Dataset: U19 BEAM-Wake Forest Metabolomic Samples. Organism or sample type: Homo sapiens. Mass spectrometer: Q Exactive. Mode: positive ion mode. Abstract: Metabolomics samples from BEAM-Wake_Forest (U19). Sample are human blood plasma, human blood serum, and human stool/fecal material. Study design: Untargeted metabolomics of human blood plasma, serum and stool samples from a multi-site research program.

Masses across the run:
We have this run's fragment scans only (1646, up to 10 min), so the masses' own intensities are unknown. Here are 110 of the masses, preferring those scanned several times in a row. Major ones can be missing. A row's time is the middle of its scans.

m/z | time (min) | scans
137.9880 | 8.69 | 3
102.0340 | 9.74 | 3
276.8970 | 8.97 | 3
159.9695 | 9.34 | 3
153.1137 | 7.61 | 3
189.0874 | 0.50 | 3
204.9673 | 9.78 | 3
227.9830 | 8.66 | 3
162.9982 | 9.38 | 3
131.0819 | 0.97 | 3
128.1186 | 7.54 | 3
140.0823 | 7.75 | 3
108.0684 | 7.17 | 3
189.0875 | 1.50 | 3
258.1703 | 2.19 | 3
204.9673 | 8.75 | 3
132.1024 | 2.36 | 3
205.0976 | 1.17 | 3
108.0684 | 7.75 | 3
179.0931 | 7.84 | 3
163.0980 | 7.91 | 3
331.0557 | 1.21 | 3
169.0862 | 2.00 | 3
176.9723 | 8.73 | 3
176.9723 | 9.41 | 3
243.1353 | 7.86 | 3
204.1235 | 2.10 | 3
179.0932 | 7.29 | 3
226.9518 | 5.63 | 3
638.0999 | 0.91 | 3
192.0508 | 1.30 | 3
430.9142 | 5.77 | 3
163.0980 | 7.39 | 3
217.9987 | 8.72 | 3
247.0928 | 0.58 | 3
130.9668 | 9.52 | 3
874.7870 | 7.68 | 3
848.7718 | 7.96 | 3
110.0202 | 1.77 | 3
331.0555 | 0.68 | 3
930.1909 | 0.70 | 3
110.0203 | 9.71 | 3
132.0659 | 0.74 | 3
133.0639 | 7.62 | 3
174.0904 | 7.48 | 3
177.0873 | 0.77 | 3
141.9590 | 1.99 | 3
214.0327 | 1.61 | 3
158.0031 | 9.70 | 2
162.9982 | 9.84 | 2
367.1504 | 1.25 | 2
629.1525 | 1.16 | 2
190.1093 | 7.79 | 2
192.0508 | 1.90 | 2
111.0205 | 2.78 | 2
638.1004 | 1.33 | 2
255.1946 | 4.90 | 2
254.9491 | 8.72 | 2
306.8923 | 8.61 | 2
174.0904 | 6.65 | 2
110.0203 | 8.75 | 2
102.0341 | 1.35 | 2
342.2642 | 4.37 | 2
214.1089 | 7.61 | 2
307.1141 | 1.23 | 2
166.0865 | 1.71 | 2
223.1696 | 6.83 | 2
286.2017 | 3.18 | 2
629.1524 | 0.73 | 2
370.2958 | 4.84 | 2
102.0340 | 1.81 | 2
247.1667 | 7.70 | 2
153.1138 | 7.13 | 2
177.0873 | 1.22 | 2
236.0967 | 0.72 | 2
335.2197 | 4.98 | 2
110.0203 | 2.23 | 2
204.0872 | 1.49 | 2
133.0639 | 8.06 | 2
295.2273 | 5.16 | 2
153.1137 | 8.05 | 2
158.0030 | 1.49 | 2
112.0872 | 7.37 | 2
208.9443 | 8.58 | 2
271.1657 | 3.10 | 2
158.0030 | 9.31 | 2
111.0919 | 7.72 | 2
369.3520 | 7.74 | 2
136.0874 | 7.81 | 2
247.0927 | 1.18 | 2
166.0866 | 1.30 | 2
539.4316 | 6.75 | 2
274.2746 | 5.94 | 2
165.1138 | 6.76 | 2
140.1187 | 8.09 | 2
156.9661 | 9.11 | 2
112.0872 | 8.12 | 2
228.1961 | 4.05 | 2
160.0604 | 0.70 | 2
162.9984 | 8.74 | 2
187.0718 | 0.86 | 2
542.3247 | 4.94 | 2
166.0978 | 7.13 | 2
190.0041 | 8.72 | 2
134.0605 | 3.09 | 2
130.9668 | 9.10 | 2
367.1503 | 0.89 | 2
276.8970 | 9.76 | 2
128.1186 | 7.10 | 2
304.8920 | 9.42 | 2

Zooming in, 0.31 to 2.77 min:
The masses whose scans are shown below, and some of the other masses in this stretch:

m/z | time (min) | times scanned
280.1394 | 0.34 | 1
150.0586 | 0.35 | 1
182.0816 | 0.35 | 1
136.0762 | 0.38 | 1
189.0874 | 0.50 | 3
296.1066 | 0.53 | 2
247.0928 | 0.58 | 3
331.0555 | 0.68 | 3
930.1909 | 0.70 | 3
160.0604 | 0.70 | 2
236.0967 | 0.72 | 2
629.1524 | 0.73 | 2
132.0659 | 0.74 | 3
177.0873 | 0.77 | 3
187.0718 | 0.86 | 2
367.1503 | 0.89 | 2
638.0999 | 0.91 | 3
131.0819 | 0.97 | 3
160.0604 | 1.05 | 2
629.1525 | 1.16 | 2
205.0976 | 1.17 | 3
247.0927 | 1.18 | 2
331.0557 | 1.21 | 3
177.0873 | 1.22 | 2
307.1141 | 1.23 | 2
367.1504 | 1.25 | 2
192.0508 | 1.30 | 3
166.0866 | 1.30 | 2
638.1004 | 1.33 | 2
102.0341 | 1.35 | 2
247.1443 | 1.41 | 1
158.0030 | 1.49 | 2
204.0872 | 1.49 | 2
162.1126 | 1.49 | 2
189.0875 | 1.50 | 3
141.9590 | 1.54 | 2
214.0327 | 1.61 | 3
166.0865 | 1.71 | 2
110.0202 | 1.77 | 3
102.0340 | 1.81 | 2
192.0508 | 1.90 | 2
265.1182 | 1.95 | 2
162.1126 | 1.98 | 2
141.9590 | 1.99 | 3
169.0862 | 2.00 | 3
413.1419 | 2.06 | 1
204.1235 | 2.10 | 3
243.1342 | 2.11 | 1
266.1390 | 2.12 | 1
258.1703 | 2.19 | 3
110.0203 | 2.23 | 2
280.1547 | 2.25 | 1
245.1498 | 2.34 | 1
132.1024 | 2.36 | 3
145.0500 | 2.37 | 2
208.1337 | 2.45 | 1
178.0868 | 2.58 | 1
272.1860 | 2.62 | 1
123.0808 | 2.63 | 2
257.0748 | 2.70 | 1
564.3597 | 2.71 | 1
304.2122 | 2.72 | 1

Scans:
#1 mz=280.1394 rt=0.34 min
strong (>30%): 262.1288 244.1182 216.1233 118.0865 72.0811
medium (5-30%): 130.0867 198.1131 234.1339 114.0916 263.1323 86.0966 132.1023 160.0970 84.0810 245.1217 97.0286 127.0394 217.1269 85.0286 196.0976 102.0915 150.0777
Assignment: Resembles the [M+H]+ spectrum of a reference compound (CC(C)(C)C(N)C(=O)OCC(=O)C(O)C(O)C(O)CO, m/z 294.1547); the precursor differs by -CH2. That gives C11H21NO7 ([M+H]+). The link is tentative.
Annotated peaks: 72.0811 C4H10N+; 84.0810 C5H10N+ loss of C6H12O7; 85.0286 C4H5O2+ loss of C7H17NO5; 86.0966 C5H12N+ loss of C6H10O7; 97.0286 C5H5O2+; 102.0915 C5H12NO+ loss of C6H10O6; 114.0916 C6H12NO+ loss of C5H10O6; 118.0865 C5H12NO2+ loss of C6H10O5; 130.0867 C6H12NO2+ loss of C5H10O5; 132.1023 C6H14NO2+ loss of C5H8O5; 196.0976 C10H14NO3+; 198.1131 C10H16NO3+; 216.1233 C10H18NO4+ loss of CH2O2 + H2O; 234.1339 C10H20NO5+ loss of CH2O2; 244.1182 C11H18NO5+ loss of 2 H2O; 262.1288 C11H20NO6+ loss of H2O

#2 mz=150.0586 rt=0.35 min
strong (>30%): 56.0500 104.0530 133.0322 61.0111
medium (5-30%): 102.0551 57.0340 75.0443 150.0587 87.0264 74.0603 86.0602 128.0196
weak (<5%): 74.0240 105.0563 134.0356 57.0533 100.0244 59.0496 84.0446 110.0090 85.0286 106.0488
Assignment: [M+H]+ of Methionine (C5H11NO2S); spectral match. CSCCC(N)C(=O)O No standard was run, so an isomer is possible. (Carboxylic acids and derivatives).
Annotated peaks: 56.0500 C3H6N+ loss of C2H6O2S; 61.0111 C2H5S+ loss of C3H7NO2; 74.0240 C2H4NO2+ loss of C3H8S; 74.0603 C3H8NO+ loss of C2H4OS; 84.0446 C4H6NO+; 85.0286 C4H5O2+; 87.0264 C4H7S+ loss of CH5NO2; 102.0551 C4H8NO2+ loss of CH4S; 104.0530 C4H10NS+ loss of CH2O2; 133.0322 C5H9O2S+ loss of NH3; 150.0587 C5H12NO2S+ precursor

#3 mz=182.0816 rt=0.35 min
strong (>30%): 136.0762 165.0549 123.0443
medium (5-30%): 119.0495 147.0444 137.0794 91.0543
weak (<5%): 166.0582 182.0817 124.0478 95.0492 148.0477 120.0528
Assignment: Putatively Tyrosine (C9H11NO3, [M+H]+): NC(Cc1ccc(O)cc1)C(=O)O. (Organic acids and derivatives > Carboxylic acids and derivatives).
Annotated peaks: 91.0543 C7H7+ loss of C2H5NO3; 95.0492 C6H7O+ loss of C3H5NO2; 119.0495 C8H7O+ loss of CH5NO2; 123.0443 C7H7O2+ loss of C2H5NO; 136.0762 C8H10NO+ loss of CH2O2; 147.0444 C9H7O2+ loss of H2O + NH3; 165.0549 C9H9O3+ loss of NH3; 182.0817 C9H12NO3+ precursor

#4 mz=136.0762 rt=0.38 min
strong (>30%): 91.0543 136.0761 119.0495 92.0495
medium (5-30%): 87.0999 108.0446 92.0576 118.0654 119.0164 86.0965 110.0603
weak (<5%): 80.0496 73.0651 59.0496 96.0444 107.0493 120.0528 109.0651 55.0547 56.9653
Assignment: The ion is C8H10NO+. May be an in-source fragment. (p = 1.00).
Annotated peaks: 80.0496 C5H6N+ loss of C3H4O; 91.0543 C7H7+ loss of CH3NO; 92.0495 C6H6N+ loss of C2H4O; 108.0446 C6H6NO+ loss of C2H4; 110.0603 C6H8NO+ loss of C2H2; 118.0654 C8H8N+ loss of H2O; 119.0495 C8H7O+ loss of NH3; 136.0761 C8H10NO+ precursor

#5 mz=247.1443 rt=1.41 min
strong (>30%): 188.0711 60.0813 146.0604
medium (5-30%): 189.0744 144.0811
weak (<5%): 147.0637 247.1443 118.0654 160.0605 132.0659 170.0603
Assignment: C14H18N2O2, seen as [M+H]+. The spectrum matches Hypaphorine, C[N+](C)(C)C(Cc1c[nH]c2ccccc12)C(=O)[O-] (MSI level 2). Class: Organic acids and derivatives / Carboxylic acids and derivatives.
Annotated peaks: 60.0813 C3H10N+ protonated trimethylamine; 118.0654 C8H8N+ from *c1c[nH]c2ccccc12; 144.0811 C10H10N+ loss of C4H9NO2; 146.0604 C9H8NO+ loss of C5H11NO; 170.0603 C11H8NO+; 188.0711 C11H10NO2+ loss of C3H9N; 247.1443 C14H19N2O2+ precursor

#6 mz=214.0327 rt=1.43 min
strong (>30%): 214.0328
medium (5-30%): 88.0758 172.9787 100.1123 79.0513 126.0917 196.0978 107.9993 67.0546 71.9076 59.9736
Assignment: The ion is C6H9NNaO6+. This ion alone may not settle the call.

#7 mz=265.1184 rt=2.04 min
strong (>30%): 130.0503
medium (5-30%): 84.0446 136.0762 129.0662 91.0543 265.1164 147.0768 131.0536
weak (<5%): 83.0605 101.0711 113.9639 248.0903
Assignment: [M+H]+ of Phenylacetylglutamine (C13H16N2O4); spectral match. NC(=O)CCC(NC(=O)Cc1ccccc1)C(=O)O No standard was run, so an isomer is possible. Compound class: Organic acids and derivatives / Carboxylic acids and derivatives.
Annotated peaks: 83.0605 C4H7N2+ loss of C9H10O4; 84.0446 C4H6NO+ loss of C9H11NO3; 91.0543 C7H7+ benzyl/tropylium; 101.0711 C4H9N2O+ loss of C9H8O3; 129.0662 C5H9N2O2+ loss of C8H8O2; 130.0503 C5H8NO3+ from *C(CCC(N)=O)C(=O)O; 136.0762 C8H10NO+ from *NC(=O)Cc1ccccc1; 147.0768 C5H11N2O3+ from *NC(CCC(N)=O)C(=O)O; 265.1164 C13H17N2O4+ precursor

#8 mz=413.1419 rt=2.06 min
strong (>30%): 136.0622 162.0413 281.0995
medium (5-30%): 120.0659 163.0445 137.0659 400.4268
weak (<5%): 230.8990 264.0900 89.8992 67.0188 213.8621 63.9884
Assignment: C15H20N6O8, seen as [M+H]+. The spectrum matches N6-Threonylcarbamoyladenosine, CC(O)C(NC(=O)Nc1ncnc2c1ncn2C1OC(CO)C(O)C1O)C(=O)O (MSI level 2). Belongs to Purine nucleosides.
Annotated peaks: 120.0659 C4H10NO3+ from *NC(C(=O)O)C(C)O; 136.0622 C5H6N5+ protonated adenine; 162.0413 C6H4N5O+; 281.0995 C10H13N6O4+ from *n1cnc2c(NC(=O)NC(C(=O)O)C(C)O)ncnc21

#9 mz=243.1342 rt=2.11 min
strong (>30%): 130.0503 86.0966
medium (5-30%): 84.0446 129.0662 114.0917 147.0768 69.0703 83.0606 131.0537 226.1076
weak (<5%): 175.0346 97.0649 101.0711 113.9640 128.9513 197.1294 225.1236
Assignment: Likely formula C11H18N2O4 ([M+H]+, ion C11H19N2O4+). (p = 0.73). Likely class: Carboxylic acids and derivatives.
Annotated peaks: 69.0703 C5H9+ loss of C6H10N2O4; 83.0606 C4H7N2+ loss of C7H12O4; 84.0446 C4H6NO+ loss of C7H13NO3; 86.0966 C5H12N+ loss of C6H7NO4; 97.0649 C6H9O+ loss of C5H10N2O3; 114.0917 C6H12NO+ loss of C5H7NO3; 129.0662 C5H9N2O2+ loss of C6H10O2; 130.0503 C5H8NO3+ loss of C6H11NO; 147.0768 C5H11N2O3+ loss of C6H8O; 226.1076 C11H16NO4+ loss of NH3

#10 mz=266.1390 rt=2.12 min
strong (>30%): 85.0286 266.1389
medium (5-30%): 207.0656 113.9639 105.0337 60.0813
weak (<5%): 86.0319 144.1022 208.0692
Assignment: [M]+, C14H20NO4, C[N+](C)(C)CC(CC(=O)O)OC(=O)c1ccccc1, Benzoyl-carnitine [level 2] Stereochemistry is not determined. Belongs to Benzenoids > Benzene and substituted derivatives.
Annotated peaks: 60.0813 C3H10N+ protonated trimethylamine; 85.0286 C4H5O2+ acylcarnitine marker; 105.0337 C7H5O+ benzoyl; 144.1022 C7H14NO2+ loss of C7H6O2; 207.0656 C11H11O4+ from *CC(CC(=O)O)OC(=O)c1ccccc1; 266.1389 C14H20NO4+ precursor

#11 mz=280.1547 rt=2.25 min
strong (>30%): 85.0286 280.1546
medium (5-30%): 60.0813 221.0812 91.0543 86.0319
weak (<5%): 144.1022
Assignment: [M]+, C15H22NO4, C[N+](C)(C)CC(CC(=O)O)OC(=O)Cc1ccccc1, Phenylacetyl-carnitine [level 2] No standard was run, so an isomer is possible.
Annotated peaks: 60.0813 C3H10N+ protonated trimethylamine; 85.0286 C4H5O2+ acylcarnitine marker; 91.0543 C7H7+ benzyl/tropylium; 144.1022 C7H14NO2+ loss of C8H8O2; 221.0812 C12H13O4+ from *CC(CC(=O)O)OC(=O)Cc1ccccc1; 280.1546 C15H22NO4+ precursor

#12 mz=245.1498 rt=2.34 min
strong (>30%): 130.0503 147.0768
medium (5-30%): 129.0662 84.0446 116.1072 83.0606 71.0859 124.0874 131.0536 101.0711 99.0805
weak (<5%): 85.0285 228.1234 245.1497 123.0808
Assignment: C11H20N2O4, [M+H]+, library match (level 2). SMILES C(CC(NC(=O)CCCCC)C(=O)O)C(N)=O No standard was run, so an isomer is possible.
Annotated peaks: 71.0859 C5H11+ from *CCCCC; 83.0606 C4H7N2+ loss of C7H14O4; 84.0446 C4H6NO+ loss of C7H15NO3; 99.0805 C6H11O+ from *C(=O)CCCCC; 101.0711 C4H9N2O+ loss of C7H12O3; 116.1072 C6H14NO+ from *NC(=O)CCCCC; 129.0662 C5H9N2O2+ loss of C6H12O2; 130.0503 C5H8NO3+ from *C(CCC(N)=O)C(=O)O; 147.0768 C5H11N2O3+ from *NC(CCC(N)=O)C(=O)O; 228.1234 C11H18NO4+ loss of NH3; 245.1497 C11H21N2O4+ precursor

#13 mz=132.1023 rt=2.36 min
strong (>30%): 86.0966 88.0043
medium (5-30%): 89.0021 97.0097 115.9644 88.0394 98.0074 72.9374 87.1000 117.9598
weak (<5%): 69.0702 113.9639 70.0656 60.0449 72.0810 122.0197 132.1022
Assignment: Likely formula C6H13NO2 ([M+H]+, ion C6H14NO2+). (p = 0.97). Likely class: Carboxylic acids and derivatives.
Ranked candidates for C6H13NO2 [M+H]+: Leucine, CC(C)CC(N)C(=O)O (13%); Isoleucine, CCC(C)C(N)C(=O)O (6%); Norleucine, CCCCC(N)C(=O)O (4%); other (77%)
Annotated peaks: 69.0702 C5H9+ loss of CH5NO2; 70.0656 C4H8N+ loss of C2H6O2; 86.0966 C5H12N+ loss of CH2O2; 88.0394 C3H6NO2+ loss of C3H8; 132.1022 C6H14NO2+ precursor

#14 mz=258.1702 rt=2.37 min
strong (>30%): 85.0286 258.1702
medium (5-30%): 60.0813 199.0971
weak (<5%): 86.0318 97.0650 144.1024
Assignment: Fragments are those of a acylcarnitine. Mass fits CAR 6:1, C13H23NO4, as [M+H]+.
Annotated peaks: 60.0813 C3H10N+ loss of C10H14O4; 85.0286 C4H5O2+ loss of C9H19NO2; 199.0971 C10H15O4+ loss of C3H9N; 258.1702 C13H24NO4+ precursor

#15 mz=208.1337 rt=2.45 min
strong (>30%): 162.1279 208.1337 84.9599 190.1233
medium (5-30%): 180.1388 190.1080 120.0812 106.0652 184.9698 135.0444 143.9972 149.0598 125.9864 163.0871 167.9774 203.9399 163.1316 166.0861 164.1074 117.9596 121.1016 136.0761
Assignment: The ion is C12H18NO2+. (p = 1.00). Likely class: Pyridines and derivatives.
Annotated peaks: 106.0652 C7H8N+ loss of C5H10O2; 120.0812 C8H10N+ loss of C4H8O2; 121.1016 C9H13+ loss of C3H5NO2; 135.0444 C8H7O2+ loss of C4H11N; 136.0761 C8H10NO+ loss of C4H8O; 149.0598 C9H9O2+ loss of C3H9N; 162.1279 C11H16N+ loss of CH2O2; 164.1074 C10H14NO+ loss of C2H4O; 166.0861 C9H12NO2+ loss of C3H6; 180.1388 C11H18NO+ loss of CO; 190.1233 C12H16NO+ loss of H2O; 208.1337 C12H18NO2+ precursor

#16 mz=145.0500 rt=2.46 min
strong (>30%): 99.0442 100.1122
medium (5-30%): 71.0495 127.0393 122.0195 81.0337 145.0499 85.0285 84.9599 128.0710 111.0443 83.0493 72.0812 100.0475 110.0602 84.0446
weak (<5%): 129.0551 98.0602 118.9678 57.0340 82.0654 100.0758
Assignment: The ion is C6H9O4+. (p = 1.00).
Annotated peaks: 57.0340 C3H5O+ loss of C3H4O3; 71.0495 C4H7O+ loss of C2H2O3; 81.0337 C5H5O+ loss of CH2O2 + H2O; 83.0493 C5H7O+ loss of CH2O3; 85.0285 C4H5O2+ loss of C2H4O2; 99.0442 C5H7O2+ loss of CH2O2; 127.0393 C6H7O3+ loss of H2O; 145.0499 C6H9O4+ precursor

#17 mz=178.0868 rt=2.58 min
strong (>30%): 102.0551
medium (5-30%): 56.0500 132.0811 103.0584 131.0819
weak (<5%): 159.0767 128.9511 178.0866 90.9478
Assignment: The ion is C10H12NO2+. (p = 0.93).
Annotated peaks: 56.0500 C3H6N+ loss of C7H6O2; 102.0551 C4H8NO2+ loss of C6H4; 132.0811 C9H10N+ loss of CH2O2; 178.0866 C10H12NO2+ precursor

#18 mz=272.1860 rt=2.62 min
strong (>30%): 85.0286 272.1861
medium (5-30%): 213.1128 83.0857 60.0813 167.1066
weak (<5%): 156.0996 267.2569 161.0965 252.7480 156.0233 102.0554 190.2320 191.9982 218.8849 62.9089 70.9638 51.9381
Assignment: Level 3: CAR 7:1 | C14H25NO4 | [M+H]+.
Annotated peaks: 60.0813 C3H10N+; 83.0857 C6H11+ loss of C8H15NO4; 85.0286 C4H5O2+ loss of C10H21NO2; 102.0554 C4H8NO2+ loss of C10H18O2; 161.0965 C11H13O+; 167.1066 C10H15O2+ loss of C4H11NO2; 213.1128 C11H17O4+ loss of C3H9N; 272.1861 C14H26NO4+ precursor

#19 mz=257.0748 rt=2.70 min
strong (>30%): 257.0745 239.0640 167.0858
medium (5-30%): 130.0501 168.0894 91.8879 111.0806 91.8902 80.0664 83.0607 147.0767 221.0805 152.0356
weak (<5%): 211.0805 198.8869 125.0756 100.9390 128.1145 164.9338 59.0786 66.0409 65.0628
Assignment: Best ion formula, uncertain: C14H13N2OS+. A better scan would help confirm this. (p = 0.73).
Annotated peaks: 83.0607 C4H7N2+ loss of C10H6OS; 167.0858 C13H11+ loss of CH2N2OS; 239.0640 C14H11N2S+ loss of H2O; 257.0745 C14H13N2OS+ precursor

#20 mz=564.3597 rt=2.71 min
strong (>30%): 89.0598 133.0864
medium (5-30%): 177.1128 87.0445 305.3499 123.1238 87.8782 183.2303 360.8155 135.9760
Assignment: dodecaethylene glycol, OCCOCCOCCOCCOCCOCCOCCOCCOCCOCCOCCOCCO; C24H50O13, [M+NH4]+. No standard was run. (p = 0.94). Likely class: Organooxygen compounds.
Ranked candidates for C24H50O13 [M+NH4]+: dodecaethylene glycol, OCCOCCOCCOCCOCCOCCOCCOCCOCCOCCOCCOCCO (94%); other (6%)
Annotated peaks: 87.0445 C4H7O2+; 89.0598 C4H9O2+ from *CCOCCO; 133.0864 C6H13O3+ from *CCOCCOCCO; 177.1128 C8H17O4+ from *CCOCCOCCOCCO

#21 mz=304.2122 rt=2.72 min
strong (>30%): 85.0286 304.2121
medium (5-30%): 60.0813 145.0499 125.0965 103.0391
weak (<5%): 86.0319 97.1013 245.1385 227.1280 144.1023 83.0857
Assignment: Lipid: CAR 8:0;O (C15H29NO5, [M+H]+). Only the carbons, unsaturation and extra oxygens of the chain are known.
Annotated peaks: 60.0813 C3H10N+; 85.0286 C4H5O2+; 97.1013 C7H13+; 103.0391 C4H7O3+; 125.0965 C8H13O+ loss of C7H17NO4; 145.0499 C6H9O4+ loss of C9H21NO; 304.2121 C15H30NO5+ precursor

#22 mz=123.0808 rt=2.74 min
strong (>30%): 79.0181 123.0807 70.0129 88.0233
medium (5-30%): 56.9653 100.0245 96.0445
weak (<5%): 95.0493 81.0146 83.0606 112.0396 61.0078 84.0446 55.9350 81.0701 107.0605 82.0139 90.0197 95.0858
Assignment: Likely formula C8H10O ([M+H]+, ion C8H11O+). (p = 0.99).
Annotated peaks: 79.0181 C5H3O+ loss of C3H8; 95.0493 C6H7O+ loss of C2H4; 123.0807 C8H11O+ precursor

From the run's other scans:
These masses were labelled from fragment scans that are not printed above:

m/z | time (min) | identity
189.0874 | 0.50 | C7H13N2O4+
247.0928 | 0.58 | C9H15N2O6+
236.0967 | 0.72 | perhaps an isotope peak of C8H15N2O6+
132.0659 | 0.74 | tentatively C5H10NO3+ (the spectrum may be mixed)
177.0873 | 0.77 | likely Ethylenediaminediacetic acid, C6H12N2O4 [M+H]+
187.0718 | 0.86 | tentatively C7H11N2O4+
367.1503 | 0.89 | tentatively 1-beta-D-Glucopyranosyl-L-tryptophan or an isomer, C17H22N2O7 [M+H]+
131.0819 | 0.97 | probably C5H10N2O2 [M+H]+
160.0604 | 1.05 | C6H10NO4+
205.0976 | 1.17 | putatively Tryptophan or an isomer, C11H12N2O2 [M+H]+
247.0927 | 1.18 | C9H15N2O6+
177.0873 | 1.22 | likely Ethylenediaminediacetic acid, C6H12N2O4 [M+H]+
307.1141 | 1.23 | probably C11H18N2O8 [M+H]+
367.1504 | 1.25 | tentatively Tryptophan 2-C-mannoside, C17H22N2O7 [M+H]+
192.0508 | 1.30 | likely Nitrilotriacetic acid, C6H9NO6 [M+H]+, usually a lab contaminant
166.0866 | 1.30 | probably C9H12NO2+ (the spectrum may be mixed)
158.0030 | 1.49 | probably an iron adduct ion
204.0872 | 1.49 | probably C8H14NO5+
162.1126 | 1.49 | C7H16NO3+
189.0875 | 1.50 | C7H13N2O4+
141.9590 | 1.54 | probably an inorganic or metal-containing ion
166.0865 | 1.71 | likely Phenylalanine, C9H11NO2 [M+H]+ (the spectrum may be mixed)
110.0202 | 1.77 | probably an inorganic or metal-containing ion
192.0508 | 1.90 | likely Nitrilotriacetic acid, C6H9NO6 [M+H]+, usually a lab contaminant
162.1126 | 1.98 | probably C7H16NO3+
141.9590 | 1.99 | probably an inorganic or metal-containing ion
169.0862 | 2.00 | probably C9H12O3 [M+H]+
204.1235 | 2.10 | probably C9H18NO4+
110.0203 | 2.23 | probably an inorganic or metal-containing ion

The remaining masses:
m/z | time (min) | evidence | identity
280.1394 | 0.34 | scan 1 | probably C11H21NO7 [M+H]+
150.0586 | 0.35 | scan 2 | putatively Methionine, C5H11NO2S [M+H]+
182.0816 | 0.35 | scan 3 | putatively Tyrosine, C9H11NO3 [M+H]+
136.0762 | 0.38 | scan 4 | C8H10NO+
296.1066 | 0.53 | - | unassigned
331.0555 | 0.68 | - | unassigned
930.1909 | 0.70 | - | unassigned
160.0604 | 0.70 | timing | probably [M+H-NH3]+ of the molecule that gives 177.0873 (likely Ethylenediaminediacetic acid)
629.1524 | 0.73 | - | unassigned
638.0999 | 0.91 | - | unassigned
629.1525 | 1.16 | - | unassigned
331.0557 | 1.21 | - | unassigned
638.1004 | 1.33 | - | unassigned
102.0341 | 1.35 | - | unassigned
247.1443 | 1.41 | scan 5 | putatively Hypaphorine, C14H18N2O2 [M+H]+
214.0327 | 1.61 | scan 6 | probably C6H9NNaO6+
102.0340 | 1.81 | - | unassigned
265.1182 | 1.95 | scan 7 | putatively Phenylacetylglutamine, C13H16N2O4 [M+H]+
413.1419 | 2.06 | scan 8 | putatively N6-Threonylcarbamoyladenosine, C15H20N6O8 [M+H]+
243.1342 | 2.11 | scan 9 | probably C11H18N2O4 [M+H]+
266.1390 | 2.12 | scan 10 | putatively Benzoyl-carnitine, C14H20NO4 [M]+
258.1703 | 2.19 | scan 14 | CAR 6:1, C13H23NO4 [M+H]+
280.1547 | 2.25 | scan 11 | putatively Phenylacetyl-carnitine, C15H22NO4 [M]+
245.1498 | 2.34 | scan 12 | putatively CCCCCC(=O)NC(CCC(N)=O)C(=O)O, C11H20N2O4 [M+H]+
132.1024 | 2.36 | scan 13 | probably C6H13NO2 [M+H]+
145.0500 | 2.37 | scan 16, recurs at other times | C6H9O4+ (perhaps background, or a peak's tail)
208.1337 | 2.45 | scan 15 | C12H18NO2+
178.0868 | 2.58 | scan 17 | C10H12NO2+
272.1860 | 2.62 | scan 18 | CAR 7:1, C14H25NO4 [M+H]+
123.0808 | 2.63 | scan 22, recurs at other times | probably C8H10O [M+H]+ (perhaps background, or a peak's tail)
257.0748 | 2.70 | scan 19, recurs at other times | tentatively C14H13N2OS+ (perhaps background, or a peak's tail)
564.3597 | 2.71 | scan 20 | dodecaethylene glycol, C24H50O13 [M+NH4]+, usually a lab contaminant
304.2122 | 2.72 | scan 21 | CAR 8:0;O, C15H29NO5 [M+H]+

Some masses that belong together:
- At 0.77 min, 2 masses probably come from one molecule, likely Ethylenediaminediacetic acid (C6H12N2O4): 177.0873 [M+H]+ and 160.0604 [M+H-NH3]+.